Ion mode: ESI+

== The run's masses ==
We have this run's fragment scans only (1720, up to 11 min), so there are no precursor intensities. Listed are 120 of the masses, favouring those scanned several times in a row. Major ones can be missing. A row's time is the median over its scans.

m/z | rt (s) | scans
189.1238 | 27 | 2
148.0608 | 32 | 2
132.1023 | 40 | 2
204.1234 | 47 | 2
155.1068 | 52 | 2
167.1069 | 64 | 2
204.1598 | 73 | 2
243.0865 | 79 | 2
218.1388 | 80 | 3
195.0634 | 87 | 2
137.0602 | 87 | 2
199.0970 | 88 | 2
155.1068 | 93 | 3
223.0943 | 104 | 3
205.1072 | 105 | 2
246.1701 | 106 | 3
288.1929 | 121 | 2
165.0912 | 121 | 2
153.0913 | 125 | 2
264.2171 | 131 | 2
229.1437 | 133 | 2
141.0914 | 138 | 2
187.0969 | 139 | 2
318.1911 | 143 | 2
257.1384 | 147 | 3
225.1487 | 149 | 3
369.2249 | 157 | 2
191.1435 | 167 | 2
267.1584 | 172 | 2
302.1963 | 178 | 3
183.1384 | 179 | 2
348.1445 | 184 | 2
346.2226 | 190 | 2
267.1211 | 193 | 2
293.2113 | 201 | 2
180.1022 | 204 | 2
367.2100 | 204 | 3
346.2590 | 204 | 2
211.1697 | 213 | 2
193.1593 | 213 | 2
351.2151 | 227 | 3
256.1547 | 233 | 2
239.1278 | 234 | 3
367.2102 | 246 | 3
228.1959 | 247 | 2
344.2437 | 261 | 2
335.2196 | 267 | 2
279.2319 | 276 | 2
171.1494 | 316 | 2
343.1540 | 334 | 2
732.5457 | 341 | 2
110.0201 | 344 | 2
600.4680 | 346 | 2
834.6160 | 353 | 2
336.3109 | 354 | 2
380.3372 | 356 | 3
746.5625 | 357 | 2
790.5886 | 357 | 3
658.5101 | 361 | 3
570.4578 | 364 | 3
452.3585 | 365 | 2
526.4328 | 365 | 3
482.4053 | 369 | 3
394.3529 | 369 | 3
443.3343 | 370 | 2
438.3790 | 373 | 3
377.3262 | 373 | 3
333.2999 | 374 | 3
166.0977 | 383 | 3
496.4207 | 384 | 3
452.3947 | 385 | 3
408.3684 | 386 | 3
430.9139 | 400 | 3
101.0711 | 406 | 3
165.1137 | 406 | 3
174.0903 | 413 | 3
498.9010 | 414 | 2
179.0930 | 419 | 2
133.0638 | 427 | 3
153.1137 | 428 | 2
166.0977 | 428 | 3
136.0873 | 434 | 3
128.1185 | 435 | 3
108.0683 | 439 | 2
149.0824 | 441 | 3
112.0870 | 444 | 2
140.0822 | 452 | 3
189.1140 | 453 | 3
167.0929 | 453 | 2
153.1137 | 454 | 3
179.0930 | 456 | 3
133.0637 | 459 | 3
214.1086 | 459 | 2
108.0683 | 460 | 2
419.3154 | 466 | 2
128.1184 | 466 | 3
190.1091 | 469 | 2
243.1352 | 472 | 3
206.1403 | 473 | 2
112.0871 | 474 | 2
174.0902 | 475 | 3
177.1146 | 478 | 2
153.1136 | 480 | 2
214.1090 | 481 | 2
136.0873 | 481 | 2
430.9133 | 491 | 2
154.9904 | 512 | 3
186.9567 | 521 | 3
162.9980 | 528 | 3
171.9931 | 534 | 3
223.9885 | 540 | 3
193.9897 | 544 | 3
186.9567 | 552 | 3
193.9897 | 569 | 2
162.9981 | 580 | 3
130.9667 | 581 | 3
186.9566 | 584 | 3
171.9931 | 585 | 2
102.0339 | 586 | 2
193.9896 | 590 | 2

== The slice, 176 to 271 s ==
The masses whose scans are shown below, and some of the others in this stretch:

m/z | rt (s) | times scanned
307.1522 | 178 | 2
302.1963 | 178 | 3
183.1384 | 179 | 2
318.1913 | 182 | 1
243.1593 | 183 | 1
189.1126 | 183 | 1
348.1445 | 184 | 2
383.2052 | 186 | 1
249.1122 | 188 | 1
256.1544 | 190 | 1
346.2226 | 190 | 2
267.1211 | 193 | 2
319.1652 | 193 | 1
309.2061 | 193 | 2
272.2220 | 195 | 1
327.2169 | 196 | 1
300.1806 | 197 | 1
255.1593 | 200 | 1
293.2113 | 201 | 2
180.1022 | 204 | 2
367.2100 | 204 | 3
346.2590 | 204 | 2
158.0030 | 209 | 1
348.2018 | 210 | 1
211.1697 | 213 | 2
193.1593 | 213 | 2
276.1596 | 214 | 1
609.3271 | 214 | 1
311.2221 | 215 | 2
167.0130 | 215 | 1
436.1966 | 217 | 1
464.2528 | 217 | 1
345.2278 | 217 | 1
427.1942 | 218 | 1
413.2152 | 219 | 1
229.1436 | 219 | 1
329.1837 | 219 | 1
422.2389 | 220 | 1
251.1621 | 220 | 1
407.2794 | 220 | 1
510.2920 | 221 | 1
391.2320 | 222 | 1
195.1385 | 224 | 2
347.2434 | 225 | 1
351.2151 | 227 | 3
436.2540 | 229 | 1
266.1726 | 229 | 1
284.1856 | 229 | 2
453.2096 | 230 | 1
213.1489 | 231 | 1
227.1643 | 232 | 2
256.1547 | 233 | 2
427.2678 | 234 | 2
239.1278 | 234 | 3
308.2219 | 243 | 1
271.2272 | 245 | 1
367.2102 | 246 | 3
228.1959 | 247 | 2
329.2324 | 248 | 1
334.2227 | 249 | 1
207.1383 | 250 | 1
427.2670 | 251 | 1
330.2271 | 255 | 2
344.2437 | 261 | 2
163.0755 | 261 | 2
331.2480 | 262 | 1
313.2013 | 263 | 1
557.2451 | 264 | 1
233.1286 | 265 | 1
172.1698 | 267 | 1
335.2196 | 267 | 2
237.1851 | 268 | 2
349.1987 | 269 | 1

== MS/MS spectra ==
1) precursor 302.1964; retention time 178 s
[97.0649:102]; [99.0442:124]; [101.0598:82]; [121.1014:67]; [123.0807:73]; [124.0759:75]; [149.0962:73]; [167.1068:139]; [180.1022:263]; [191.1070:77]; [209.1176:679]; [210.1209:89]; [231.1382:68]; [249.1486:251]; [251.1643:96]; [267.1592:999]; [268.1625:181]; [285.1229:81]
Ion C15H28NO5+, likely [M+NH4]+ of C15H24O5; structure open.
Peaks: 267.1592 = C15H23O4+ (loss of H2O + NH3); 249.1486 = C15H21O3+ (loss of 2 H2O + NH3); 231.1382 = C15H19O2+; 209.1176 = C12H17O3+; 191.1070 = C12H15O2+; 167.1068 = C10H15O2+; 149.0962 = C10H13O+; 123.0807 = C8H11O+; 121.1014 = C9H13+; 101.0598 = C5H9O2+; 99.0442 = C5H7O2+; 97.0649 = C6H9O+

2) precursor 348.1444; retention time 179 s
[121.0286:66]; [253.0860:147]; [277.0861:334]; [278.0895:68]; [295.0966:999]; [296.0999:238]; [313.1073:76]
Ion C18H22NO6+, likely [M+NH4]+ of C18H18O6; structure open.
Chance of each structure for C18H18O6 [M+NH4]+: O=C(O)CCc1ccc(Oc2cc(CCC(=O)O)ccc2O)cc1 0.09; O=C(O)CCc1ccc(O)c(-c2cc(CCC(=O)O)ccc2O)c1 0.08; O=C(O)CC(c1cccc(O)c1)C(CC(=O)O)c1cccc(O)c1 (in silico) 0.03; none of these 0.80
Peaks: 313.1073 = C18H17O5+ (loss of H2O + NH3); 295.0966 = C18H15O4+ (loss of 2 H2O + NH3); 277.0861 = C18H13O3+; 253.0860 = C16H13O3+; 121.0286 = C7H5O2+

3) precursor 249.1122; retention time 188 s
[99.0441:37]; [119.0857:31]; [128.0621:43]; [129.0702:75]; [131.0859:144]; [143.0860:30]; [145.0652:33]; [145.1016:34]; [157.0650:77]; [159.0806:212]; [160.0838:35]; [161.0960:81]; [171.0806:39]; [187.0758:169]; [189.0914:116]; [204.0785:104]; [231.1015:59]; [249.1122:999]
The ion is C14H17O4+.
Peaks: 249.1122 = C14H17O4+ (precursor); 231.1015 = C14H15O3+ (loss of H2O); 204.0785 = C12H12O3+•; 189.0914 = C12H13O2+ (loss of C2H4O2); 187.0758 = C12H11O2+ (loss of C2H6O2); 171.0806 = C12H11O+ (loss of C2H6O3); 161.0960 = C11H13O+ (loss of C3H4O3); 159.0806 = C11H11O+ (loss of C3H6O3); 157.0650 = C11H9O+ (loss of C3H8O3); 145.1016 = C11H13+; 145.0652 = C10H9O+; 143.0860 = C11H11+; 131.0859 = C10H11+; 129.0702 = C10H9+; 128.0621 = C10H8+•; 119.0857 = C9H11+; 99.0441 = C5H7O2+

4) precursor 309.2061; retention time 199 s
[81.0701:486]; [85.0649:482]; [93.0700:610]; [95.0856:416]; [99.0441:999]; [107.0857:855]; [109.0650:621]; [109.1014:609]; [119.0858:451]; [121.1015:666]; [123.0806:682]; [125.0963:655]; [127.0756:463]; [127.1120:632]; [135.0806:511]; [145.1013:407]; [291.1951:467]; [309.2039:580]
The ion is C18H29O4+.
Peaks: 309.2039 = C18H29O4+ (precursor); 291.1951 = C18H27O3+ (loss of H2O); 145.1013 = C11H13+; 135.0806 = C9H11O+; 127.1120 = C8H15O+; 127.0756 = C7H11O2+; 125.0963 = C8H13O+; 123.0806 = C8H11O+; 121.1015 = C9H13+; 119.0858 = C9H11+; 109.1014 = C8H13+; 109.0650 = C7H9O+; 107.0857 = C8H11+; 99.0441 = C5H7O2+; 95.0856 = C7H11+; 93.0700 = C7H9+; 85.0649 = C5H9O+; 81.0701 = C6H9+

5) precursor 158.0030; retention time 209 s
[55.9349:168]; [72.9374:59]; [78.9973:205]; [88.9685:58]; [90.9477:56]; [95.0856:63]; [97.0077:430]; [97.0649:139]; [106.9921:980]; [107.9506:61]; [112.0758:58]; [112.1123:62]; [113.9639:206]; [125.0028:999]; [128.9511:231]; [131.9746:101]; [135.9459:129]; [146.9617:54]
No confident formula. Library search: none.

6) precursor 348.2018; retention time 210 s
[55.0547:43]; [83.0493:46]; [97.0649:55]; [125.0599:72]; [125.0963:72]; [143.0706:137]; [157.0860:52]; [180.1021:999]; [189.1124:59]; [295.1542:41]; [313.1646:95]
The ion is C16H30NO7+. A better scan would help confirm this.
Peaks: 313.1646 = C16H25O6+ (loss of H2O + NH3); 295.1542 = C16H23O5+ (loss of 2 H2O + NH3); 189.1124 = C9H17O4+; 180.1021 = C10H14NO2+; 157.0860 = C8H13O3+; 143.0706 = C7H11O3+; 125.0963 = C8H13O+; 125.0599 = C7H9O2+; 97.0649 = C6H9O+; 83.0493 = C5H7O+; 55.0547 = C4H7+

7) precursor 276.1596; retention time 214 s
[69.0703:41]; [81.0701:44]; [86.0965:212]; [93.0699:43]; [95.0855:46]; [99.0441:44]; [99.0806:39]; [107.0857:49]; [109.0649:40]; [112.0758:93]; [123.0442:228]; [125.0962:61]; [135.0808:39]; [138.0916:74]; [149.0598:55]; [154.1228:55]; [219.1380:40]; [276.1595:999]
Ion C16H22NO3+, likely [M+H]+ of C16H21NO3; structure open. A better scan would help confirm this.
Chance of each structure for C16H21NO3 [M+H]+: O=C(C=CCCc1ccc(O)c(O)c1)N1CCCCC1 (in silico) 0.19; none of these 0.81
Peaks: 276.1595 = C16H22NO3+ (precursor); 219.1380 = C14H19O2+ (loss of C2H3NO); 154.1228 = C9H16NO+; 149.0598 = C9H9O2+; 138.0916 = C8H12NO+; 135.0808 = C9H11O+; 125.0962 = C8H13O+; 123.0442 = C7H7O2+; 112.0758 = C6H10NO+; 109.0649 = C7H9O+; 107.0857 = C8H11+; 99.0806 = C6H11O+; 99.0441 = C5H7O2+; 95.0855 = C7H11+; 93.0699 = C7H9+; 86.0965 = C5H12N+; 81.0701 = C6H9+; 69.0703 = C5H9+

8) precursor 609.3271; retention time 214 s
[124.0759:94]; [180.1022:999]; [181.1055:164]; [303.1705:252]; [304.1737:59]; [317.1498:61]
Ion formula probably C33H45N4O7+.
Peaks: 317.1498 = C17H21N2O4+; 303.1705 = C17H23N2O3+; 180.1022 = C10H14NO2+; 124.0759 = C7H10NO+

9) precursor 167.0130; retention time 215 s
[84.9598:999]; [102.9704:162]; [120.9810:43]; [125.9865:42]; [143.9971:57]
Likely inorganic or metal-containing ion.

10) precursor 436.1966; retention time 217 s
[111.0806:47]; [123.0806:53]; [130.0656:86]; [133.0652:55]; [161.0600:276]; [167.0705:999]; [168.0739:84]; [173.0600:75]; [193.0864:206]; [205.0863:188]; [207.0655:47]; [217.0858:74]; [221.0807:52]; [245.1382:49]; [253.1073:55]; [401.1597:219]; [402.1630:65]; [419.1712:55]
Ion C22H30NO8+, likely [M+NH4]+ of C22H26O8; structure open. Likely class: Furanoid lignans.
Chance of each structure for C22H26O8 [M+NH4]+: 3,4-bis[(4-hydroxy-3,5-dimethoxyphenyl)methyl]oxolan-2-one, COc1cc(CC2COC(=O)C2Cc2cc(OC)c(O)c(OC)c2)cc(OC)c1O (in silico) 0.15; none of these 0.85
Peaks: 419.1712 = C22H27O8+ (loss of NH3); 401.1597 = C22H25O7+ (loss of H2O + NH3); 253.1073 = C13H17O5+; 245.1382 = C12H21O5+; 221.0807 = C12H13O4+; 217.0858 = C13H13O3+; 207.0655 = C11H11O4+; 205.0863 = C12H13O3+; 193.0864 = C11H13O3+; 173.0600 = C11H9O2+; 167.0705 = C9H11O3+; 161.0600 = C10H9O2+; 133.0652 = C9H9O+; 123.0806 = C8H11O+; 111.0806 = C7H11O+

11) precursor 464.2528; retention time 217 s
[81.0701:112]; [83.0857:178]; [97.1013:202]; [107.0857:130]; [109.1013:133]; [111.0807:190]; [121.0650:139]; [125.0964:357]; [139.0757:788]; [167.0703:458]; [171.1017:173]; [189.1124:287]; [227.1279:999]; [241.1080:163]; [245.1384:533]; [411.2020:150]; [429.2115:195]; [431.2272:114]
Low-mass fragments fit 171.1017 C9H15O3+, 139.0757 C8H11O2+, 125.0964 C8H13O+, 121.0650 C8H9O+, 111.0807 C7H11O+, 109.1013 C8H13+, 107.0857 C8H11+, 97.1013 C7H13+, 83.0857 C6H11+, 81.0701 C6H9+. No confident formula. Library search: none.

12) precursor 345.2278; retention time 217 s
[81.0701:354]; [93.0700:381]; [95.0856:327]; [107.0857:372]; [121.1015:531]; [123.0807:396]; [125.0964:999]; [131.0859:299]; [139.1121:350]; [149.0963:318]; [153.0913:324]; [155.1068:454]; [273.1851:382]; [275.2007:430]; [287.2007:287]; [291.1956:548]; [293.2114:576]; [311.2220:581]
The ion is C18H33O6+. A better scan would help confirm this.
Peaks: 291.1956 = C18H27O3+ (loss of 3 H2O); 273.1851 = C18H25O2+; 155.1068 = C9H15O2+; 153.0913 = C9H13O2+; 149.0963 = C10H13O+; 139.1121 = C9H15O+; 131.0859 = C10H11+; 125.0964 = C8H13O+; 123.0807 = C8H11O+; 121.1015 = C9H13+; 107.0857 = C8H11+; 95.0856 = C7H11+; 93.0700 = C7H9+; 81.0701 = C6H9+

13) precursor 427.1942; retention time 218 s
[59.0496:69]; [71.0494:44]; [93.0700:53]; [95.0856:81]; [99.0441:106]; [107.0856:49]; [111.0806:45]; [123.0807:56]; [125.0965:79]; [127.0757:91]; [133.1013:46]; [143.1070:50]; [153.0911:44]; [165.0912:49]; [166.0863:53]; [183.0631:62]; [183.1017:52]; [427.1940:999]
Ion C19H32NaO9+, likely [M+Na]+ of C19H32O9; structure open. A better scan would help confirm this.
Peaks: 427.1940 = C19H32NaO9+ (precursor); 183.1017 = C10H15O3+; 183.0631 = C7H12NaO4+; 165.0912 = C10H13O2+; 153.0911 = C9H13O2+; 143.1070 = C8H15O2+; 133.1013 = C10H13+; 127.0757 = C7H11O2+; 125.0965 = C8H13O+; 123.0807 = C8H11O+; 111.0806 = C7H11O+; 107.0856 = C8H11+; 99.0441 = C5H7O2+; 95.0856 = C7H11+; 93.0700 = C7H9+; 71.0494 = C4H7O+; 59.0496 = C3H7O+

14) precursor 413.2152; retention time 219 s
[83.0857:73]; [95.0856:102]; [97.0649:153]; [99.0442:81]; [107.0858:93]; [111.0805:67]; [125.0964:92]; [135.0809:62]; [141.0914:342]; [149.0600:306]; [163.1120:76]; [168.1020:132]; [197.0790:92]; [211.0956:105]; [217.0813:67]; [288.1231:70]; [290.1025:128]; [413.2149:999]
Ion formula probably C19H34NaO8+. Another ion of the same compound would help confirm this.
Peaks: 413.2149 = C19H34NaO8+ (precursor); 197.0790 = C8H14NaO4+; 163.1120 = C11H15O+; 149.0600 = C9H9O2+; 141.0914 = C8H13O2+; 135.0809 = C9H11O+; 125.0964 = C8H13O+; 111.0805 = C7H11O+; 107.0858 = C8H11+; 99.0442 = C5H7O2+; 97.0649 = C6H9O+; 95.0856 = C7H11+; 83.0857 = C6H11+

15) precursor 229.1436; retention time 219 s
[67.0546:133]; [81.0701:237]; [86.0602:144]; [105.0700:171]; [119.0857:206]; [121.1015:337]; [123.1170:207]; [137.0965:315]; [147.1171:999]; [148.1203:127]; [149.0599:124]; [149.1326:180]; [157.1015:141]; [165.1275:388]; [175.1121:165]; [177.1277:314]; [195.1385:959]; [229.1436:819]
Tentatively the lipid FA 12:2;O2 (C12H20O4, [M+H]+).
Peaks: 229.1436 = C12H21O4+ (precursor); 175.1121 = C12H15O+ (loss of 3 H2O); 165.1275 = C11H17O+ (loss of CH2O2 + H2O); 157.1015 = C12H13+; 149.1326 = C11H17+ (loss of CH4O4); 149.0599 = C9H9O2+; 147.1171 = C11H15+; 137.0965 = C9H13O+ (loss of C3H8O3); 123.1170 = C9H15+; 121.1015 = C9H13+; 119.0857 = C9H11+; 105.0700 = C8H9+; 81.0701 = C6H9+; 67.0546 = C5H7+

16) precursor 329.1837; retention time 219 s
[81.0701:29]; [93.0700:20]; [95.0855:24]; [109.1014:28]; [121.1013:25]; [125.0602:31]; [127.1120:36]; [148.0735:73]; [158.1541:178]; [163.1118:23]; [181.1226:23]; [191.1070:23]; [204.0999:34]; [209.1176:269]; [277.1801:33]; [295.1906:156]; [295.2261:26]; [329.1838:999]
Ion formula probably C17H26N2NaO3+. A better scan would help confirm this.
Peaks: 329.1838 = C17H26N2NaO3+ (precursor); 277.1801 = C17H25O3+ (loss of HN2Na); 209.1176 = C12H17O3+; 204.0999 = C10H15NNaO2+; 191.1070 = C12H15O2+; 181.1226 = C11H17O2+; 163.1118 = C11H15O+; 158.1541 = C9H20NO+; 148.0735 = C7H11NNaO+; 127.1120 = C8H15O+; 125.0602 = C7H9O2+; 121.1013 = C9H13+; 109.1014 = C8H13+; 95.0855 = C7H11+; 93.0700 = C7H9+; 81.0701 = C6H9+

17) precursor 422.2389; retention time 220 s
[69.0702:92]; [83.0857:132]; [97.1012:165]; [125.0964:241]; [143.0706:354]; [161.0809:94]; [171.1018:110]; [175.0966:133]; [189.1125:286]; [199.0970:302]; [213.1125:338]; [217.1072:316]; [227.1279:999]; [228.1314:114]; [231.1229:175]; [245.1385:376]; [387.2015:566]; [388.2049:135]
Elutes with scan 13, and the two masses fit one molecule, C19H32O9, as [M+Na]+ there and [M+NH4]+ here. That would make the ion C19H36NO9+.
Peaks: 387.2015 = C19H31O8+ (loss of H2O + NH3); 245.1385 = C12H21O5+; 231.1229 = C11H19O5+; 227.1279 = C12H19O4+; 217.1072 = C10H17O5+; 213.1125 = C11H17O4+; 199.0970 = C10H15O4+; 189.1125 = C9H17O4+; 175.0966 = C8H15O4+; 171.1018 = C9H15O3+; 161.0809 = C7H13O4+; 143.0706 = C7H11O3+; 125.0964 = C8H13O+; 97.1012 = C7H13+; 83.0857 = C6H11+; 69.0702 = C5H9+

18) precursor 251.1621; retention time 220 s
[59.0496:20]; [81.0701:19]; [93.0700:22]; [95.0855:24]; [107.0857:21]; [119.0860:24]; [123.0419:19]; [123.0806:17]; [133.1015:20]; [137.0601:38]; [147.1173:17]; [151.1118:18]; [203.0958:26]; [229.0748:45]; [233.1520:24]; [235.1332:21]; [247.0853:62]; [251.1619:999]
Ion formula probably C13H24NaO3+.
Peaks: 251.1619 = C13H24NaO3+ (precursor); 233.1520 = C13H22NaO2+ (loss of H2O); 151.1118 = C10H15O+; 147.1173 = C11H15+; 133.1015 = C10H13+; 123.0806 = C8H11O+; 123.0419 = C5H8NaO2+; 119.0860 = C9H11+; 107.0857 = C8H11+; 95.0855 = C7H11+; 93.0700 = C7H9+; 81.0701 = C6H9+; 59.0496 = C3H7O+

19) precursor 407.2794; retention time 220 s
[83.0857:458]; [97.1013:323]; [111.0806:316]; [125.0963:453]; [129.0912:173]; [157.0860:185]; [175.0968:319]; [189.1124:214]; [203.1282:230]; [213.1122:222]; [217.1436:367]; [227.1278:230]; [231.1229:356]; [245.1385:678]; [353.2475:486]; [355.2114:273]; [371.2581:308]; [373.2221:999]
Ion C24H39O5+, likely [M+H]+ of C24H38O5; structure open.
Chance of each structure for C24H38O5 [M+H]+: 3-alpha-7-beta-12-keto, CC(CCC(=O)O)C1CCC2C3C(O)CC4CC(O)CCC4(C)C3CC(=O)C12C 0.19; 3alpha,12beta-Dihydroxy-11-oxo-5beta-cholan-24-oic Acid, CC(CCC(=O)O)C1CCC2C3CCC4CC(O)CCC4(C)C3C(=O)C(O)C12C 0.08; 3alpha,9alpha-Dihydroxy-11-oxo-5beta-cholan-24-oic Acid, CC(CCC(=O)O)C1CCC2C3CCC4CC(O)CCC4(C)C3(O)C(=O)CC12C 0.07; none of these 0.66
Peaks: 371.2581 = C24H35O3+ (loss of 2 H2O); 353.2475 = C24H33O2+ (loss of 3 H2O); 245.1385 = C12H21O5+; 231.1229 = C11H19O5+; 227.1278 = C12H19O4+; 217.1436 = C11H21O4+; 213.1122 = C11H17O4+; 203.1282 = C10H19O4+; 189.1124 = C9H17O4+; 175.0968 = C8H15O4+; 157.0860 = C8H13O3+; 129.0912 = C7H13O2+; 125.0963 = C8H13O+; 111.0806 = C7H11O+; 97.1013 = C7H13+; 83.0857 = C6H11+

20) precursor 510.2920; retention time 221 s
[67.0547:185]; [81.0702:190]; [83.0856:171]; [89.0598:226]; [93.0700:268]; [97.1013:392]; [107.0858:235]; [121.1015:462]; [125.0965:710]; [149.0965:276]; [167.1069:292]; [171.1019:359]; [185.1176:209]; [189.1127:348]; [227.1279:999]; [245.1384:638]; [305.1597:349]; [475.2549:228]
Ion C23H44NO11+, likely [M+NH4]+ of C23H40O11; structure open.
Peaks: 475.2549 = C23H39O10+ (loss of H2O + NH3); 305.1597 = C14H25O7+; 245.1384 = C12H21O5+; 227.1279 = C12H19O4+; 189.1127 = C9H17O4+; 185.1176 = C10H17O3+; 171.1019 = C9H15O3+; 167.1069 = C10H15O2+; 149.0965 = C10H13O+; 125.0965 = C8H13O+; 121.1015 = C9H13+; 107.0858 = C8H11+; 97.1013 = C7H13+; 93.0700 = C7H9+; 89.0598 = C4H9O2+; 83.0856 = C6H11+; 81.0702 = C6H9+; 67.0547 = C5H7+

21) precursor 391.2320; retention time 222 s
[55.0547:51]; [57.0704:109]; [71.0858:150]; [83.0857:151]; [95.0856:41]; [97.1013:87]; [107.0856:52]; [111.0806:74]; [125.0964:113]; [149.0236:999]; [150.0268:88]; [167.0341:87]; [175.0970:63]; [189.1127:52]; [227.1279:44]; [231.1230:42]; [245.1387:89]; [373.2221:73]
Ion formula probably C19H35O8+.
Peaks: 373.2221 = C19H33O7+ (loss of H2O); 245.1387 = C12H21O5+; 231.1230 = C11H19O5+; 227.1279 = C12H19O4+; 189.1127 = C9H17O4+; 175.0970 = C8H15O4+; 167.0341 = C8H7O4+; 149.0236 = C8H5O3+; 125.0964 = C8H13O+; 111.0806 = C7H11O+; 107.0856 = C8H11+; 97.1013 = C7H13+; 95.0856 = C7H11+; 83.0857 = C6H11+; 71.0858 = C5H11+; 57.0704 = C4H9+; 55.0547 = C4H7+

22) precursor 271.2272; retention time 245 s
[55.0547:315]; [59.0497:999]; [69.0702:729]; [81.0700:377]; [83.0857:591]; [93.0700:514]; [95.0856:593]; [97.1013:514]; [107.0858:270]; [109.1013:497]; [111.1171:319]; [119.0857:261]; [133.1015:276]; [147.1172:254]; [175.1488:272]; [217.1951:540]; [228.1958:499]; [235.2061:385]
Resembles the [M+H]+ spectrum of Nephrosteranic acid (CCCCCCCCCCCC1OC(=O)C(C)C1C(=O)O, m/z 299.2217); the precursor differs by -CO. Likely C16H30O3, observed as [M+H]+. The link is tentative.
Peaks: 235.2061 = C16H27O+ (loss of 2 H2O); 217.1951 = C16H25+ (loss of 3 H2O); 175.1488 = C13H19+; 147.1172 = C11H15+; 133.1015 = C10H13+; 119.0857 = C9H11+; 109.1013 = C8H13+; 107.0858 = C8H11+; 97.1013 = C7H13+; 95.0856 = C7H11+; 93.0700 = C7H9+; 83.0857 = C6H11+; 81.0700 = C6H9+; 69.0702 = C5H9+; 55.0547 = C4H7+

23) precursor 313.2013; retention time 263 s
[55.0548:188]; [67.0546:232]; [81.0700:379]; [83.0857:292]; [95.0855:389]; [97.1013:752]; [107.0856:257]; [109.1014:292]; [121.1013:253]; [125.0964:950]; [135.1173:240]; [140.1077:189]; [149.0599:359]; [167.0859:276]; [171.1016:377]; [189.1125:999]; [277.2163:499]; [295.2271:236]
Ion formula probably C17H29O5+.
Peaks: 189.1125 = C9H17O4+; 171.1016 = C9H15O3+; 167.0859 = C13H11+; 149.0599 = C9H9O2+; 135.1173 = C10H15+; 125.0964 = C8H13O+; 121.1013 = C9H13+; 109.1014 = C8H13+; 107.0856 = C8H11+; 97.1013 = C7H13+; 95.0855 = C7H11+; 83.0857 = C6H11+; 81.0700 = C6H9+; 67.0546 = C5H7+; 55.0548 = C4H7+

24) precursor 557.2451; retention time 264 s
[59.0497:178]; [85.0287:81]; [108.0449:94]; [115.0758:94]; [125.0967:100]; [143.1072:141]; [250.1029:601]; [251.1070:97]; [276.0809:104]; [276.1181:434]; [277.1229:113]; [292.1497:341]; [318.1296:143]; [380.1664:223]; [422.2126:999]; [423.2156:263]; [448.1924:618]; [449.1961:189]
Ion C33H34FN2O5+, likely [M+H]+ of C33H33FN2O5; structure open.
Chance of each structure for C33H33FN2O5 [M+H]+: O-Hydroxyatorvastatin lactone, CC(C)c1c(C(=O)Nc2ccccc2O)c(-c2ccccc2)c(-c2ccc(F)cc2)n1CCC1CC(O)CC(=O)O1 0.14; P-Hydroxyatorvastatin lactone, CC(C)c1c(C(=O)Nc2ccc(O)cc2)c(-c2ccccc2)c(-c2ccc(F)cc2)n1CCC1CC(O)CC(=O)O1 0.09; none of these 0.77
Peaks: 318.1296 = C21H17FNO+; 292.1497 = C20H19FN+; 276.1181 = C19H15FN+; 250.1029 = C17H13FN+; 143.1072 = C8H15O2+; 125.0967 = C8H13O+; 115.0758 = C6H11O2+; 85.0287 = C4H5O2+; 59.0497 = C3H7O+

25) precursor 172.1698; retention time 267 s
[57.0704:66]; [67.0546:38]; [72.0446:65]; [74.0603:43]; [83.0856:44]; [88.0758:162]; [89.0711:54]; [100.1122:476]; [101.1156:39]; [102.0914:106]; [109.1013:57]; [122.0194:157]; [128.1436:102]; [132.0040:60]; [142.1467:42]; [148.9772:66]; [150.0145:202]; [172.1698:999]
Ion C10H22NO+, likely [M+H]+ of C10H21NO; structure open.
Chance of each structure for C10H21NO [M+H]+: N,N-Dimethyloctanamide, CCCCCCCC(=O)N(C)C 0.08; N-pentylpentanamide, CCCCCNC(=O)CCCC 0.05; Decanamide, CCCCCCCCCC(N)=O 0.05; none of these 0.82
Peaks: 172.1698 = C10H22NO+ (precursor); 128.1436 = C8H18N+ (loss of C2H4O); 109.1013 = C8H13+; 102.0914 = C5H12NO+ (loss of C5H10); 100.1122 = C6H14N+ (loss of C4H8O); 88.0758 = C4H10NO+ (loss of C6H12); 83.0856 = C6H11+ (loss of C4H11NO); 74.0603 = C3H8NO+ (loss of C7H14); 72.0446 = C3H6NO+; 67.0546 = C5H7+; 57.0704 = C4H9+

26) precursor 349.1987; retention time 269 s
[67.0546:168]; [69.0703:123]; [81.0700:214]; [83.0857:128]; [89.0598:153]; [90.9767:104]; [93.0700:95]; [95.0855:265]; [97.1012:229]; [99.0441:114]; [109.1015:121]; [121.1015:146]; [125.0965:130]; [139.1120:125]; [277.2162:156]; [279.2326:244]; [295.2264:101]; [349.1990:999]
Ion C18H30NaO5+, likely [M+Na]+ of C18H30O5; structure open.
Peaks: 349.1990 = C18H30NaO5+ (precursor); 139.1120 = C9H15O+; 125.0965 = C8H13O+; 121.1015 = C9H13+; 109.1015 = C8H13+; 99.0441 = C5H7O2+; 97.1012 = C7H13+; 95.0855 = C7H11+; 93.0700 = C7H9+; 83.0857 = C6H11+; 81.0700 = C6H9+; 69.0703 = C5H9+; 67.0546 = C5H7+

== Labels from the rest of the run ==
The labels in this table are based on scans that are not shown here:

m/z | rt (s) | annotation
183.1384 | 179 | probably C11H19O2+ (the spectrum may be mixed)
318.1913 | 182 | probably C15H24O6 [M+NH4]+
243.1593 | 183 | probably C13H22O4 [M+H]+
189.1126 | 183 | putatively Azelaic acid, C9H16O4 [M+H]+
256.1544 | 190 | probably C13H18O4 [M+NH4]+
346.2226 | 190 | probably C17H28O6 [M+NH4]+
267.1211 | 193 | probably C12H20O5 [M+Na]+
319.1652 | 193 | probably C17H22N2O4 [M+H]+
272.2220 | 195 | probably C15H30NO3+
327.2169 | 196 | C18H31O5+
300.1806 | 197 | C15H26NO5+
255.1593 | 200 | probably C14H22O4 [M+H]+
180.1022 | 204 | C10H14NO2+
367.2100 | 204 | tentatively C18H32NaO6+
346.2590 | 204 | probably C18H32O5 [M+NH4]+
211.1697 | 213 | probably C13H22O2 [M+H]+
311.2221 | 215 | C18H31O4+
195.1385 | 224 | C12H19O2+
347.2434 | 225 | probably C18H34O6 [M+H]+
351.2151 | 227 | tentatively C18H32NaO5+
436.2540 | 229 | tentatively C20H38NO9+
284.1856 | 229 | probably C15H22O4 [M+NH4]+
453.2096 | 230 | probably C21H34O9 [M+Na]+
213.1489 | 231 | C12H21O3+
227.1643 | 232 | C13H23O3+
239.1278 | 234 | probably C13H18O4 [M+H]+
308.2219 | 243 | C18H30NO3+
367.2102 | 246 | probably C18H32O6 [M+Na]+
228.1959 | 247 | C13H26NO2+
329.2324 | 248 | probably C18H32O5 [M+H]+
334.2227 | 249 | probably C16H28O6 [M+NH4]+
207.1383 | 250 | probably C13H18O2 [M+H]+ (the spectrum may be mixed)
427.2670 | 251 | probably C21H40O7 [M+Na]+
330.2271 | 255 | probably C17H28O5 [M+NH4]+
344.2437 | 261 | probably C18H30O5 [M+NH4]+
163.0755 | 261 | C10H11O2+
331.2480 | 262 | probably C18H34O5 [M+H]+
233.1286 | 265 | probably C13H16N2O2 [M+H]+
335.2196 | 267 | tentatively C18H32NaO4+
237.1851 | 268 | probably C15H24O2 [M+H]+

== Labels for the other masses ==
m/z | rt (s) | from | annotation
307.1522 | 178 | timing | probably [M+Na]+ of the molecule that gives 302.1963 (C15H24O5)
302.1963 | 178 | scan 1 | probably C15H24O5 [M+NH4]+
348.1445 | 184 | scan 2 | probably C18H18O6 [M+NH4]+
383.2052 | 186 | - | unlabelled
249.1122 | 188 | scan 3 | C14H17O4+
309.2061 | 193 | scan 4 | C18H29O4+
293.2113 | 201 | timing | probably [M+H-2H2O]+ of the molecule that gives 346.2590 (C18H32O5)
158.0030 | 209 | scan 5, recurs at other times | unlabelled (perhaps background, or a peak's tail)
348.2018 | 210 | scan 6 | probably C16H30NO7+
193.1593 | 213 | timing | probably [M+H-H2O]+ of the molecule that gives 211.1697 (C13H22O2)
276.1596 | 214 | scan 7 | probably C16H21NO3 [M+H]+
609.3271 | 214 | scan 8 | tentatively C33H45N4O7+
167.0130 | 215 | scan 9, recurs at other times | probably an inorganic or metal-containing ion (perhaps background, or a peak's tail)
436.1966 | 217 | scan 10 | probably C22H26O8 [M+NH4]+
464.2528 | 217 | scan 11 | unlabelled
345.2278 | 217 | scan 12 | probably C18H33O6+
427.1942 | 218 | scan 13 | probably C19H32O9 [M+Na]+
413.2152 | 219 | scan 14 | tentatively C19H34NaO8+
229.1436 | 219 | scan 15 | tentatively FA 12:2;O2, C12H20O4 [M+H]+
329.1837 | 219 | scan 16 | tentatively C17H26N2NaO3+
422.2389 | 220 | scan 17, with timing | probably [M+NH4]+ of the molecule that gives 427.1942 (C19H32O9)
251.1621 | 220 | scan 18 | tentatively C13H24NaO3+
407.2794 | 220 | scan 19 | probably C24H38O5 [M+H]+
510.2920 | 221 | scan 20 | probably C23H40O11 [M+NH4]+
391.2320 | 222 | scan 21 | tentatively C19H35O8+
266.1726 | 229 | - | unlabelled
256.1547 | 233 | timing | probably [M+NH4]+ of the molecule that gives 239.1278 (C13H18O4)
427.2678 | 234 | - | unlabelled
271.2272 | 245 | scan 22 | probably C16H30O3 [M+H]+
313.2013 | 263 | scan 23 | tentatively C17H29O5+
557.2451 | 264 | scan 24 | probably C33H33FN2O5 [M+H]+
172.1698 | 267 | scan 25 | probably C10H21NO [M+H]+
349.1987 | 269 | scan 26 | probably C18H30O5 [M+Na]+

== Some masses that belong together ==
- At 178 s, 2 masses probably come from one molecule, C15H24O5: 302.1963 [M+NH4]+ and 307.1522 [M+Na]+.
- At 204 s, 2 masses probably come from one molecule, C18H32O5: 346.2590 [M+NH4]+ and 293.2113 [M+H-2H2O]+.
- At 213 s, 2 masses probably come from one molecule, C13H22O2: 211.1697 [M+H]+ and 193.1593 [M+H-H2O]+.
- At 218 s, 2 masses probably come from one molecule, C19H32O9: 427.1942 [M+Na]+ and 422.2389 [M+NH4]+.
- At 234 s, 2 masses probably come from one molecule, C13H18O4: 239.1278 [M+H]+ and 256.1547 [M+NH4]+.